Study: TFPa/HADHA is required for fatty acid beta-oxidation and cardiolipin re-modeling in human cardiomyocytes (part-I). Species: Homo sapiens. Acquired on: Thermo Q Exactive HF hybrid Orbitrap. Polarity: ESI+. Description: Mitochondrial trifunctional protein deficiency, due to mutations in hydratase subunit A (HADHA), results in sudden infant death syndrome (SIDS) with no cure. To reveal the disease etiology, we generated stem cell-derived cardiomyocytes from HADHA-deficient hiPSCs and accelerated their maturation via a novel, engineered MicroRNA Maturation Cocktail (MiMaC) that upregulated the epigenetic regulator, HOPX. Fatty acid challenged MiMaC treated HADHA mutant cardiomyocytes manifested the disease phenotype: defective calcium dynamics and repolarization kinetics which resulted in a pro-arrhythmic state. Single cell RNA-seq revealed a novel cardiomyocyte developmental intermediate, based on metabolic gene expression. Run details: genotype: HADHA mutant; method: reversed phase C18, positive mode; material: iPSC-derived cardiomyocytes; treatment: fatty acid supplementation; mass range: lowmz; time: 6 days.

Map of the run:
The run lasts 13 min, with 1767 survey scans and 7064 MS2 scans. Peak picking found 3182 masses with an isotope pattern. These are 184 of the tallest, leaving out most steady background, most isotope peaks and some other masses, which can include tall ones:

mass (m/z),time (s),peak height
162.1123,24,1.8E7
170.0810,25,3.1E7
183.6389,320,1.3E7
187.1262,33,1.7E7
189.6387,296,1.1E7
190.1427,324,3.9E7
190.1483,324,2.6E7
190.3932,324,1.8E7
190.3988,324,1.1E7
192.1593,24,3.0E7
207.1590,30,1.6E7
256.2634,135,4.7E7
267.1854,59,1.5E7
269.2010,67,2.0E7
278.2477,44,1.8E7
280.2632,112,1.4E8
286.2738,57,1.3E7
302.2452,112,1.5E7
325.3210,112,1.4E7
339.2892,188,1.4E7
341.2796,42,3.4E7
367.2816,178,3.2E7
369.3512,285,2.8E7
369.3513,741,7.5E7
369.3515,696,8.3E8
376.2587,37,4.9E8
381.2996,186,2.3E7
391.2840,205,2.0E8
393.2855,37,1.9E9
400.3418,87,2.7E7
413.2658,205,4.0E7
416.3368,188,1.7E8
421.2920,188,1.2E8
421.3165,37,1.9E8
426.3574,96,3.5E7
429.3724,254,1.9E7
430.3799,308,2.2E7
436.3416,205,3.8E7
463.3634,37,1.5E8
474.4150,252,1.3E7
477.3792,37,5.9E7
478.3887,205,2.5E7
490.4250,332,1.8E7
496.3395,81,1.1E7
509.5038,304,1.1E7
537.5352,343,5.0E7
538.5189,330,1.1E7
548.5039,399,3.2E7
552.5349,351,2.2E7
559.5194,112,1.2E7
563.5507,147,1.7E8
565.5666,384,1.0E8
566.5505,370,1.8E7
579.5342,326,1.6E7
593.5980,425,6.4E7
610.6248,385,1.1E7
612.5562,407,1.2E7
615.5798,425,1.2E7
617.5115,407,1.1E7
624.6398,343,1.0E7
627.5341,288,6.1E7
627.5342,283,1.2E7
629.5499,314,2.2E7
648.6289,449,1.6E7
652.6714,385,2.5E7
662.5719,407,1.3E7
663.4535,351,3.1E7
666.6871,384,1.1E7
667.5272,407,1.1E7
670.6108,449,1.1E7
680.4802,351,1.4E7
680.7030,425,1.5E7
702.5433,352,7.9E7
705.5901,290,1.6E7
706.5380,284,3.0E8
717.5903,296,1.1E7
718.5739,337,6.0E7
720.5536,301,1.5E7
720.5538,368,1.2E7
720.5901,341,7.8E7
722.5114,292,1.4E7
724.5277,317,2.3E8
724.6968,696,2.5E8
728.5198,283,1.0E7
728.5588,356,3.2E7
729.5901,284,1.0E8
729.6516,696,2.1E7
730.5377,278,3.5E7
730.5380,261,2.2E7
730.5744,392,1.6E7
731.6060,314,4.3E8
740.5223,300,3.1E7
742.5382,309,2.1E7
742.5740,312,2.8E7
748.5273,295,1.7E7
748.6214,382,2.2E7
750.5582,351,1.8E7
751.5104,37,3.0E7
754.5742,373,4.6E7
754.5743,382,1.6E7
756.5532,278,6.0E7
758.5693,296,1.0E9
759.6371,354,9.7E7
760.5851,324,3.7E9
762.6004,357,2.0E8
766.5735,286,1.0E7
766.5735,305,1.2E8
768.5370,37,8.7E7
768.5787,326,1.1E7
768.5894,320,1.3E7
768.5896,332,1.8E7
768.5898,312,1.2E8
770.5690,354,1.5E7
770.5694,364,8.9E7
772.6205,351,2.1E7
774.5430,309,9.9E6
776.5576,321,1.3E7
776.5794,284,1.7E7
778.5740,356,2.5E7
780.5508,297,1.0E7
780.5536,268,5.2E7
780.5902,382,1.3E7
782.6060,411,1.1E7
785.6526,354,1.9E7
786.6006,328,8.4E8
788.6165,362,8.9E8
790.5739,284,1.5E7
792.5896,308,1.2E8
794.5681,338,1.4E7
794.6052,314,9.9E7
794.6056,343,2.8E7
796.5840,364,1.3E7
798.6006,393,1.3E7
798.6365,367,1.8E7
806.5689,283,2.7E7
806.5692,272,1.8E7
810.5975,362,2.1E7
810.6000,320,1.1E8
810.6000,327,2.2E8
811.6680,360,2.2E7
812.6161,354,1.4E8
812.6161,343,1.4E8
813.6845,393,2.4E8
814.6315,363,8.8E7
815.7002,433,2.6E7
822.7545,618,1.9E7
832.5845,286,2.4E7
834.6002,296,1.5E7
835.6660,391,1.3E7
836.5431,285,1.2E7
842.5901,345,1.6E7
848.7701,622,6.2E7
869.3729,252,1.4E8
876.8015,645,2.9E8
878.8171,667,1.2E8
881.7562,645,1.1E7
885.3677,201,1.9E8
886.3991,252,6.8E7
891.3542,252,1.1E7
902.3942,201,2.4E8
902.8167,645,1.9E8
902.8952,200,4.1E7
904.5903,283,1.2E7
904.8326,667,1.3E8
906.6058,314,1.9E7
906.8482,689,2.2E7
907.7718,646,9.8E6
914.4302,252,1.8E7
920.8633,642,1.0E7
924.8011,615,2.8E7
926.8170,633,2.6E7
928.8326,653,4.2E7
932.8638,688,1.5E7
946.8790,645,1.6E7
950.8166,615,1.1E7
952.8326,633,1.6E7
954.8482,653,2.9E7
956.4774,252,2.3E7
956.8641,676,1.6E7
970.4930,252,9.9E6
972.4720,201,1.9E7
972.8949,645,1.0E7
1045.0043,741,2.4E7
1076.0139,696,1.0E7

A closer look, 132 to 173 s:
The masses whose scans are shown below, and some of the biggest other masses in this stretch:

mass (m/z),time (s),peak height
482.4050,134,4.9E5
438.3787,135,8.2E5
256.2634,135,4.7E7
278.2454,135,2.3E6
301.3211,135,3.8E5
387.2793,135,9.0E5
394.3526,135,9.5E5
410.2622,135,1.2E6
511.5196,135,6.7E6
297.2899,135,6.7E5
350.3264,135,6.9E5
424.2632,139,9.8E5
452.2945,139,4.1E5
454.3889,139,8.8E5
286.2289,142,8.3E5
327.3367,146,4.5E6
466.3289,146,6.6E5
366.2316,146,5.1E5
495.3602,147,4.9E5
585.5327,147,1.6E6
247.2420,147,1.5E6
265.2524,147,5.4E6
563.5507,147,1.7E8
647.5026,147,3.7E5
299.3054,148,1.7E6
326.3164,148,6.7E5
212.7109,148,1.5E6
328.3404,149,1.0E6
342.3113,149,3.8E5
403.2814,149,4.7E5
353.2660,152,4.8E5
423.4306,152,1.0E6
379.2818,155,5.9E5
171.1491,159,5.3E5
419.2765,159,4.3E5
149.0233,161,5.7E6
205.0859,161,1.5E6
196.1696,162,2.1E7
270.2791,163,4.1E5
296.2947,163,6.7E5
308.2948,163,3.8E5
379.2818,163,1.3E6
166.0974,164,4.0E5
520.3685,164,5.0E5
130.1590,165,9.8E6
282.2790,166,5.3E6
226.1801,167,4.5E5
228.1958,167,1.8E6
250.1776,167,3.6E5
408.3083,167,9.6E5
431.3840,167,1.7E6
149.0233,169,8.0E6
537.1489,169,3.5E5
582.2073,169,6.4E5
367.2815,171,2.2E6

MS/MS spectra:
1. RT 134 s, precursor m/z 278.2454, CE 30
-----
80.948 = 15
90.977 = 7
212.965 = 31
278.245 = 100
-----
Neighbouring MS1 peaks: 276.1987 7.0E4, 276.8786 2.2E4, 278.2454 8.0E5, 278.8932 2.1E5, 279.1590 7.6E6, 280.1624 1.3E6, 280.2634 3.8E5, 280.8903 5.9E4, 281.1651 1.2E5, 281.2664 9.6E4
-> The ion is C16H33NNaO+. Another ion of the same compound would help confirm this.

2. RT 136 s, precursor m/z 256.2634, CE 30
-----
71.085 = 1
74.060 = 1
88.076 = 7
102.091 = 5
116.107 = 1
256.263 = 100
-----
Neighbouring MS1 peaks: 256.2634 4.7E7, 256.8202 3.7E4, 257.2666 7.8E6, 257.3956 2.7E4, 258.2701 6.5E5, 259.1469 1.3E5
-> Elutes with scan 1, and together they fit one molecule, C16H33NO, as [M+Na]+ there and [M+H]+ here. Tentative: Palmitamide (C16H33NO, [M+H]+), CCCCCCCCCCCCCCCC(N)=O, or a close isomer. In shorthand, FA 16:0 amide. Chain, branch and double-bond positions are not determined. Class: Fatty Acyls.
Peak assignments: 256.263: C16H34NO+ precursor | 116.107: C6H14NO+ | 102.091: C5H12NO+ | 88.076: C4H10NO+ | 74.060: C3H8NO+ | 71.085: C5H11+

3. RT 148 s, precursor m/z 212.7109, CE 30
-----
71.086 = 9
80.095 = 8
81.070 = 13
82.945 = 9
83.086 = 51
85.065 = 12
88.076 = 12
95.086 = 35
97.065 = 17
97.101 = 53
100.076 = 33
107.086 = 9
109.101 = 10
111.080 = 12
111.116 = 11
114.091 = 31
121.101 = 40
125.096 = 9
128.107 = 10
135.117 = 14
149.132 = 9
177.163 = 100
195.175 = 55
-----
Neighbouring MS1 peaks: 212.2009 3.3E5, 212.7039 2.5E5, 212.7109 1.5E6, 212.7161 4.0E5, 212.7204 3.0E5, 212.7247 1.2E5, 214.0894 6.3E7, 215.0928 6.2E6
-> No confident match or formula.

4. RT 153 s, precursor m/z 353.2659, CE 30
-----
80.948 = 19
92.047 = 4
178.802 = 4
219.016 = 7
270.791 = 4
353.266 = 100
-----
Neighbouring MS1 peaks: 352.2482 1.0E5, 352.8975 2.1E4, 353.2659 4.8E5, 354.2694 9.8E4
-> The ion is C19H38NaO4+. Another ion of the same compound would help confirm this.

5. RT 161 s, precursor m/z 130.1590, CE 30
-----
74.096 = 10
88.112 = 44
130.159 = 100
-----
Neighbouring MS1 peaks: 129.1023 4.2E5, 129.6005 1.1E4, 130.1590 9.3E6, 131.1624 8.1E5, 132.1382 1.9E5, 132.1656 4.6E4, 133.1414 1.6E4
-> The ion is C8H20N+. (p = 1.00). Class: Organonitrogen compounds.
Peak assignments: 130.159: C8H20N+ precursor | 88.112: C5H14N+ | 74.096: C4H12N+

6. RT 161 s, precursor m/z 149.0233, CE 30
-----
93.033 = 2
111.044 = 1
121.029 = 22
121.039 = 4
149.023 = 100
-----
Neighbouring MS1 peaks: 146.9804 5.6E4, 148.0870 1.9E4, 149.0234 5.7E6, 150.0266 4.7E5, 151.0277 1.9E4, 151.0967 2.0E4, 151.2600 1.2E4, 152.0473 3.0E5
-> The ion is C8H5O3+. (p = 1.00).
Peak assignments: 149.023: C8H5O3+ precursor | 121.029: C7H5O2+ | 93.033: C6H5O+

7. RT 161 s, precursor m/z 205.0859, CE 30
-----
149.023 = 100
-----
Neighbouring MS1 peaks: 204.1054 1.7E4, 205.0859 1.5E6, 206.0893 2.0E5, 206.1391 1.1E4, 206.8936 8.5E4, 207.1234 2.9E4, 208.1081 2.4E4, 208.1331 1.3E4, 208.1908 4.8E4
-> The ion is C12H13O3+. (p = 0.99).
Peak assignments: 149.023: C8H5O3+

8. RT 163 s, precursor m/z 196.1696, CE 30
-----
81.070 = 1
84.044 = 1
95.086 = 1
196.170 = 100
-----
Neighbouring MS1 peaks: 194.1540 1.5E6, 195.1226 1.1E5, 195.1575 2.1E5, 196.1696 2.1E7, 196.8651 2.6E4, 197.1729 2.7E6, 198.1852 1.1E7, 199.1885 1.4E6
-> The ion is C12H22NO+. (p = 1.00).
Peak assignments: 196.170: C12H22NO+ precursor | 95.086: C7H11+ | 84.044: C4H6NO+ | 81.070: C6H9+

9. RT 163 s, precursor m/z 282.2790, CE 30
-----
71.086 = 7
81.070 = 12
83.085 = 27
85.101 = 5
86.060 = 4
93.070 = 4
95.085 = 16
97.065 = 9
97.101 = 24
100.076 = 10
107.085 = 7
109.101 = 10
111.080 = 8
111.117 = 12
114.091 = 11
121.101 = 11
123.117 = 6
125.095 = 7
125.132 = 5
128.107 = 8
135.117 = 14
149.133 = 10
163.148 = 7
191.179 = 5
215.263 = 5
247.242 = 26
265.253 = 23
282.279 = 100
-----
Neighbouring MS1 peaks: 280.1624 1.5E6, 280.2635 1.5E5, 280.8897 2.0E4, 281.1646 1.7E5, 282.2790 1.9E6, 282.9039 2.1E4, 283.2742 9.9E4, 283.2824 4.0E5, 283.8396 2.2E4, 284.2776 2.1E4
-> FA 18:1 amide, C18H35NO, [M+H]+ (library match). (fatty acid amide).
Peak assignments: 282.279: C18H36NO+ precursor | 265.253: C18H33O+ | 247.242: C18H31+ | 149.133: C11H17+ | 135.117: C10H15+ | 128.107: C7H14NO+ | 125.132: C9H17+ | 125.095: C8H13O+ | 123.117: C9H15+ | 121.101: C9H13+ | 114.091: C6H12NO+ | 111.117: C8H15+ | 111.080: C7H11O+ | 109.101: C8H13+ | 107.085: C8H11+ | 100.076: C5H10NO+ | 97.101: C7H13+ | 97.065: C6H9O+ | 95.085: C7H11+ | 93.070: C7H9+ | 86.060: C4H8NO+ | 85.101: C6H13+ | 83.085: C6H11+ | 81.070: C6H9+

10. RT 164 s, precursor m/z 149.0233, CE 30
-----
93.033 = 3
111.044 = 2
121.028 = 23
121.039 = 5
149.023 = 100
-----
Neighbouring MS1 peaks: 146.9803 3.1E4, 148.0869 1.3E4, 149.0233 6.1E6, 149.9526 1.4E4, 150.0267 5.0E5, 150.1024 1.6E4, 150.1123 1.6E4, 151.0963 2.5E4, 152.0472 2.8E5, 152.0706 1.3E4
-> The ion is C8H5O3+. (p = 1.00).
Peak assignments: 149.023: C8H5O3+ precursor | 121.028: C7H5O2+ | 93.033: C6H5O+

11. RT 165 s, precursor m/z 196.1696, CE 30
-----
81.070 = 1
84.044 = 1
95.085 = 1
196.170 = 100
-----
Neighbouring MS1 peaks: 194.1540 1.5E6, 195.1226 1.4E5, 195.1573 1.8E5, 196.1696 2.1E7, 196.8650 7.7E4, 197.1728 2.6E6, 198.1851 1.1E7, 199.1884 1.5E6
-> The ion is C12H22NO+. (p = 1.00).
Peak assignments: 196.170: C12H22NO+ precursor | 95.085: C7H11+ | 84.044: C4H6NO+ | 81.070: C6H9+

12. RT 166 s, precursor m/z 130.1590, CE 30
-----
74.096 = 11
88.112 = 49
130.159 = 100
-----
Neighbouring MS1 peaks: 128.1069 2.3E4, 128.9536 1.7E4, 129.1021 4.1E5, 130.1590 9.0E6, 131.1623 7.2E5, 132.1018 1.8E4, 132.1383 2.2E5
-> The ion is C8H20N+. (p = 1.00). Class: Organonitrogen compounds.
Peak assignments: 130.159: C8H20N+ precursor | 88.112: C5H14N+ | 74.096: C4H12N+

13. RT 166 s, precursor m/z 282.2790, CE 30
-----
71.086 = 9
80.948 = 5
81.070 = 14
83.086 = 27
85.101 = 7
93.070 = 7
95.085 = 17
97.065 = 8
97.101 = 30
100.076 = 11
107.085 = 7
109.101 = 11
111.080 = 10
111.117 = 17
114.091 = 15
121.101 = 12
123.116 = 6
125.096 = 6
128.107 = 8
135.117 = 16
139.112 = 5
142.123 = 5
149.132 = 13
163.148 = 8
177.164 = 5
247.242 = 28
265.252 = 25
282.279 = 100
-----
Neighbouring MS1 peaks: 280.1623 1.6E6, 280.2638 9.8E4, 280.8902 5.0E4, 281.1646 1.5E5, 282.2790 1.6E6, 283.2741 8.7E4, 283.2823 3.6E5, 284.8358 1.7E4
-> [M+H]+ of FA 18:1 amide, C18H35NO; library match, given at the level the spectrum supports. Belongs to fatty acid amide.
Peak assignments: 282.279: C18H36NO+ precursor | 265.252: C18H33O+ | 247.242: C18H31+ | 149.132: C11H17+ | 142.123: C8H16NO+ | 139.112: C9H15O+ | 135.117: C10H15+ | 128.107: C7H14NO+ | 125.096: C8H13O+ | 123.116: C9H15+ | 121.101: C9H13+ | 114.091: C6H12NO+ | 111.117: C8H15+ | 111.080: C7H11O+ | 109.101: C8H13+ | 107.085: C8H11+ | 100.076: C5H10NO+ | 97.101: C7H13+ | 97.065: C6H9O+ | 95.085: C7H11+ | 93.070: C7H9+ | 85.101: C6H13+ | 83.086: C6H11+ | 81.070: C6H9+

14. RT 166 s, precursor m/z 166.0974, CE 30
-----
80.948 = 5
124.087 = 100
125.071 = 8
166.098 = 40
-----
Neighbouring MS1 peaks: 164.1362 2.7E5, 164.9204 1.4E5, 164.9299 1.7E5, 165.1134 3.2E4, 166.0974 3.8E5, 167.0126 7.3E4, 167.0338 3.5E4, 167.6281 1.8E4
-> Ion C8H12N3O+, likely [M+H]+ of C8H11N3O; structure open. (p = 0.98). Class: Organonitrogen compounds.
Peak assignments: 166.098: C8H12N3O+ precursor | 125.071: C6H9N2O+ | 124.087: C6H10N3+

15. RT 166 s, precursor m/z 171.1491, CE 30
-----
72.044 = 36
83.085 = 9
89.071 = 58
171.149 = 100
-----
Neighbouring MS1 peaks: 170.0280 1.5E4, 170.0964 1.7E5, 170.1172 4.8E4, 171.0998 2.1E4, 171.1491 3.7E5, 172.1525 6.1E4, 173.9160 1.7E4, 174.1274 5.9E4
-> Ion C9H19N2O+, likely [M+H]+ of C9H18N2O; structure open. (p = 0.90).
Structure candidates for C9H18N2O [M+H]+, most likely first: 0.23 3-Cyclohexyl-1,1-dimethylurea, CN(C)C(=O)NC1CCCCC1 | 0.77 not listed
Peak assignments: 171.149: C9H19N2O+ precursor | 89.071: C3H9N2O+ | 83.085: C6H11+ | 72.044: C3H6NO+

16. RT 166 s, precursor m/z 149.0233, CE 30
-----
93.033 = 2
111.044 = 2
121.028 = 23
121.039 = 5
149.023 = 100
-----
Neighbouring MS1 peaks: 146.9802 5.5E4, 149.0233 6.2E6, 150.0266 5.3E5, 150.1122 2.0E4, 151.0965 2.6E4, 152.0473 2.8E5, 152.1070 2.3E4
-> The ion is C8H5O3+. (p = 1.00).
Peak assignments: 149.023: C8H5O3+ precursor | 121.028: C7H5O2+ | 93.033: C6H5O+

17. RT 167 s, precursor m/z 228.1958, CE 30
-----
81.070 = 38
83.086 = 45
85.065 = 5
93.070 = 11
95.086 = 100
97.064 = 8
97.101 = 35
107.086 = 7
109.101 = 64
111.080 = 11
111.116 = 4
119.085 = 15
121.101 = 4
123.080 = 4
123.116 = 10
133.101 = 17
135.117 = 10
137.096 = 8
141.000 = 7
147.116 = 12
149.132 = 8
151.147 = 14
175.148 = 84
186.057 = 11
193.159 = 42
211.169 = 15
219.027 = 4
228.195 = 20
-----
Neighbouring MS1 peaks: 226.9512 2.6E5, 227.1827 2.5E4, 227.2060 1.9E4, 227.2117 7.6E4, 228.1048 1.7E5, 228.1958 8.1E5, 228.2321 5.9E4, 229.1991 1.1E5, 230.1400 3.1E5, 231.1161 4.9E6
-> The ion is C13H26NO2+. (p = 1.00). Class: Fatty Acyls.
Peak assignments: 228.195: C13H26NO2+ precursor | 211.169: C13H23O2+ | 193.159: C13H21O+ | 175.148: C13H19+ | 151.147: C11H19+ | 149.132: C11H17+ | 147.116: C11H15+ | 135.117: C10H15+ | 133.101: C10H13+ | 123.116: C9H15+ | 123.080: C8H11O+ | 121.101: C9H13+ | 119.085: C9H11+ | 111.116: C8H15+ | 111.080: C7H11O+ | 109.101: C8H13+ | 107.086: C8H11+ | 97.101: C7H13+ | 97.064: C6H9O+ | 95.086: C7H11+ | 93.070: C7H9+ | 85.065: C5H9O+ | 83.086: C6H11+ | 81.070: C6H9+

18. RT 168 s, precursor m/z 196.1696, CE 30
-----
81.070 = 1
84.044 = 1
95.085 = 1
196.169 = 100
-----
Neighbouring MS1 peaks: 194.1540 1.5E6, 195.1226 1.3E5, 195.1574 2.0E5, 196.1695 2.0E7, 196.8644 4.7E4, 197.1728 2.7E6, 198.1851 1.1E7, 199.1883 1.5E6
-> The ion is C12H22NO+. (p = 1.00).
Peak assignments: 196.169: C12H22NO+ precursor | 95.085: C7H11+ | 84.044: C4H6NO+ | 81.070: C6H9+

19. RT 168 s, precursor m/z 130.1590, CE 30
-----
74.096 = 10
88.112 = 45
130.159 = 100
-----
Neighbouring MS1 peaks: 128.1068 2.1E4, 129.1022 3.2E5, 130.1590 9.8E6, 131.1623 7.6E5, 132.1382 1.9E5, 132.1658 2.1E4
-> The ion is C8H20N+. (p = 1.00). Class: Organonitrogen compounds.
Peak assignments: 130.159: C8H20N+ precursor | 88.112: C5H14N+ | 74.096: C4H12N+

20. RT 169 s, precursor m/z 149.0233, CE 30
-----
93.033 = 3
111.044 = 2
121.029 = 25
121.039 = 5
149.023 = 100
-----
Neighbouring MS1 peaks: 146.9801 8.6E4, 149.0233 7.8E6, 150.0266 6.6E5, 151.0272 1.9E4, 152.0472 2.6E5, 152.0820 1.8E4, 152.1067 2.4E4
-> The ion is C8H5O3+. (p = 1.00).
Peak assignments: 149.023: C8H5O3+ precursor | 121.029: C7H5O2+ | 93.033: C6H5O+

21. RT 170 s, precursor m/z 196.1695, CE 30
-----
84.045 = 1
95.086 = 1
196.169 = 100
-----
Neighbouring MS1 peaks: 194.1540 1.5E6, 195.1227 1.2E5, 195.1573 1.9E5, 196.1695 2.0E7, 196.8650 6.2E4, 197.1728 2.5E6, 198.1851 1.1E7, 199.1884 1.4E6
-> The ion is C12H22NO+. (p = 0.99).
Peak assignments: 196.169: C12H22NO+ precursor | 95.086: C7H11+ | 84.045: C4H6NO+

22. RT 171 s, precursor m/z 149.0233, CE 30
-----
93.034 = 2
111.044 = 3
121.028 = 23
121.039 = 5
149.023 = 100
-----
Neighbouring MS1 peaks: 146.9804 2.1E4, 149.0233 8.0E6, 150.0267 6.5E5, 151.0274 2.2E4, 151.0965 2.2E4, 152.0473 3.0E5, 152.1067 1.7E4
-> The ion is C8H5O3+. (p = 1.00).
Peak assignments: 149.023: C8H5O3+ precursor | 121.028: C7H5O2+ | 93.034: C6H5O+

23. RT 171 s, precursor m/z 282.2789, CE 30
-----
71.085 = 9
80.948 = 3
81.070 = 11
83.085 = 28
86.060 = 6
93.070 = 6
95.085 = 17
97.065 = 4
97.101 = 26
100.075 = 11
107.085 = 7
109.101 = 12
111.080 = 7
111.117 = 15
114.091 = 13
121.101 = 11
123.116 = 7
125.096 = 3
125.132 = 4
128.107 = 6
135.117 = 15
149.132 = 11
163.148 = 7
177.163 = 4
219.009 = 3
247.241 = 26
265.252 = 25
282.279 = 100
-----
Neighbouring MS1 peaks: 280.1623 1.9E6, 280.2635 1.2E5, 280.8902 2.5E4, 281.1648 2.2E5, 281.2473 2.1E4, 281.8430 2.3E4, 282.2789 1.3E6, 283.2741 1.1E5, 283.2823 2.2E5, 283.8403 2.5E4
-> [M+H]+ of FA 18:1 amide, C18H35NO; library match, given at the level the spectrum supports. Belongs to fatty acid amide.
Peak assignments: 282.279: C18H36NO+ precursor | 265.252: C18H33O+ | 247.241: C18H31+ | 149.132: C11H17+ | 135.117: C10H15+ | 128.107: C7H14NO+ | 125.096: C8H13O+ | 123.116: C9H15+ | 121.101: C9H13+ | 114.091: C6H12NO+ | 111.117: C8H15+ | 109.101: C8H13+ | 107.085: C8H11+ | 100.075: C5H10NO+ | 97.101: C7H13+ | 95.085: C7H11+ | 93.070: C7H9+ | 86.060: C4H8NO+ | 83.085: C6H11+ | 81.070: C6H9+ | 71.085: C5H11+

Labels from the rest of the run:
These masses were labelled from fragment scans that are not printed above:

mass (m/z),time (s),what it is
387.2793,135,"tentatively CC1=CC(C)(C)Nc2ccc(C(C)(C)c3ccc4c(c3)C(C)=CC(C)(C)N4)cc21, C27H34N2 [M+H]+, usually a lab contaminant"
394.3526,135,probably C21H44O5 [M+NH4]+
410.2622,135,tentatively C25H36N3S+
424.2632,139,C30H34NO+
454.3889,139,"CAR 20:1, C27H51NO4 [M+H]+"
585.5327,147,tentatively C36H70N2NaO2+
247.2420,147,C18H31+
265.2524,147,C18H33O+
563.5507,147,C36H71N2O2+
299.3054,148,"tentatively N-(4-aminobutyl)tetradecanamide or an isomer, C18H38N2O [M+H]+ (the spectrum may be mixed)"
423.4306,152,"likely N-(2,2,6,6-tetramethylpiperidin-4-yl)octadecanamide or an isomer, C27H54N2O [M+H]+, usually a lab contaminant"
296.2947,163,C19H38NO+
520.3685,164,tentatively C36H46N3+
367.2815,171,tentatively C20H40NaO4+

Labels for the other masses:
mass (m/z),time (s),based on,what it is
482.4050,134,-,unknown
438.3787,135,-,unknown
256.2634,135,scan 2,"tentatively Palmitamide or an isomer, C16H33NO [M+H]+, usually a lab contaminant"
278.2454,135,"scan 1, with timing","probably [M+Na]+ of the molecule that gives 256.2634 (tentatively Palmitamide or an isomer), usually a lab contaminant"
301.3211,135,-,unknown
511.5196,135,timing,"probably [2M+H]+ of the molecule that gives 256.2634 (tentatively Palmitamide or an isomer), usually a lab contaminant"
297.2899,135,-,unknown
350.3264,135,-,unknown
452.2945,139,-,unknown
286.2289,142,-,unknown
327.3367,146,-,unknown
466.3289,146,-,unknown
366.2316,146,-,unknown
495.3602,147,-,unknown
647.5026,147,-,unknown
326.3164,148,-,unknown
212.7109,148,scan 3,unknown
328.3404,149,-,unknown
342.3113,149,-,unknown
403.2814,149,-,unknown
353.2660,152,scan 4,probably C19H38NaO4+
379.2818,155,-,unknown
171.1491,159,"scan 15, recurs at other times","probably C9H18N2O [M+H]+ (perhaps background, or a peak's tail)"
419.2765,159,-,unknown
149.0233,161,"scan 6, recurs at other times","C8H5O3+ (perhaps background, or a peak's tail)"
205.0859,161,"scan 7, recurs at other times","C12H13O3+ (perhaps background, or a peak's tail)"
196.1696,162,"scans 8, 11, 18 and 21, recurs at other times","C12H22NO+ (perhaps background, or a peak's tail)"
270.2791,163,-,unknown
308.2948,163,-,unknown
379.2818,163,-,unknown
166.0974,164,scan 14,probably C8H11N3O [M+H]+
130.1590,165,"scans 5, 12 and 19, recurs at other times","C8H20N+ (perhaps background, or a peak's tail)"
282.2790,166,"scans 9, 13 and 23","putatively FA 18:1 amide, C18H35NO [M+H]+, usually a lab contaminant"
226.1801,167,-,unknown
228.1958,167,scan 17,C13H26NO2+
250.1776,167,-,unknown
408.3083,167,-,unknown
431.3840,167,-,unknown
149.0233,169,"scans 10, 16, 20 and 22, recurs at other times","C8H5O3+ (perhaps background, or a peak's tail)"
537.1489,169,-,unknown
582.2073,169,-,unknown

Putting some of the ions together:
- At 135 s, 3 masses probably come from one molecule, tentatively Palmitamide or an isomer (C16H33NO), usually a lab contaminant: 256.2634 [M+H]+, 278.2454 [M+Na]+ and 511.5196 [2M+H]+.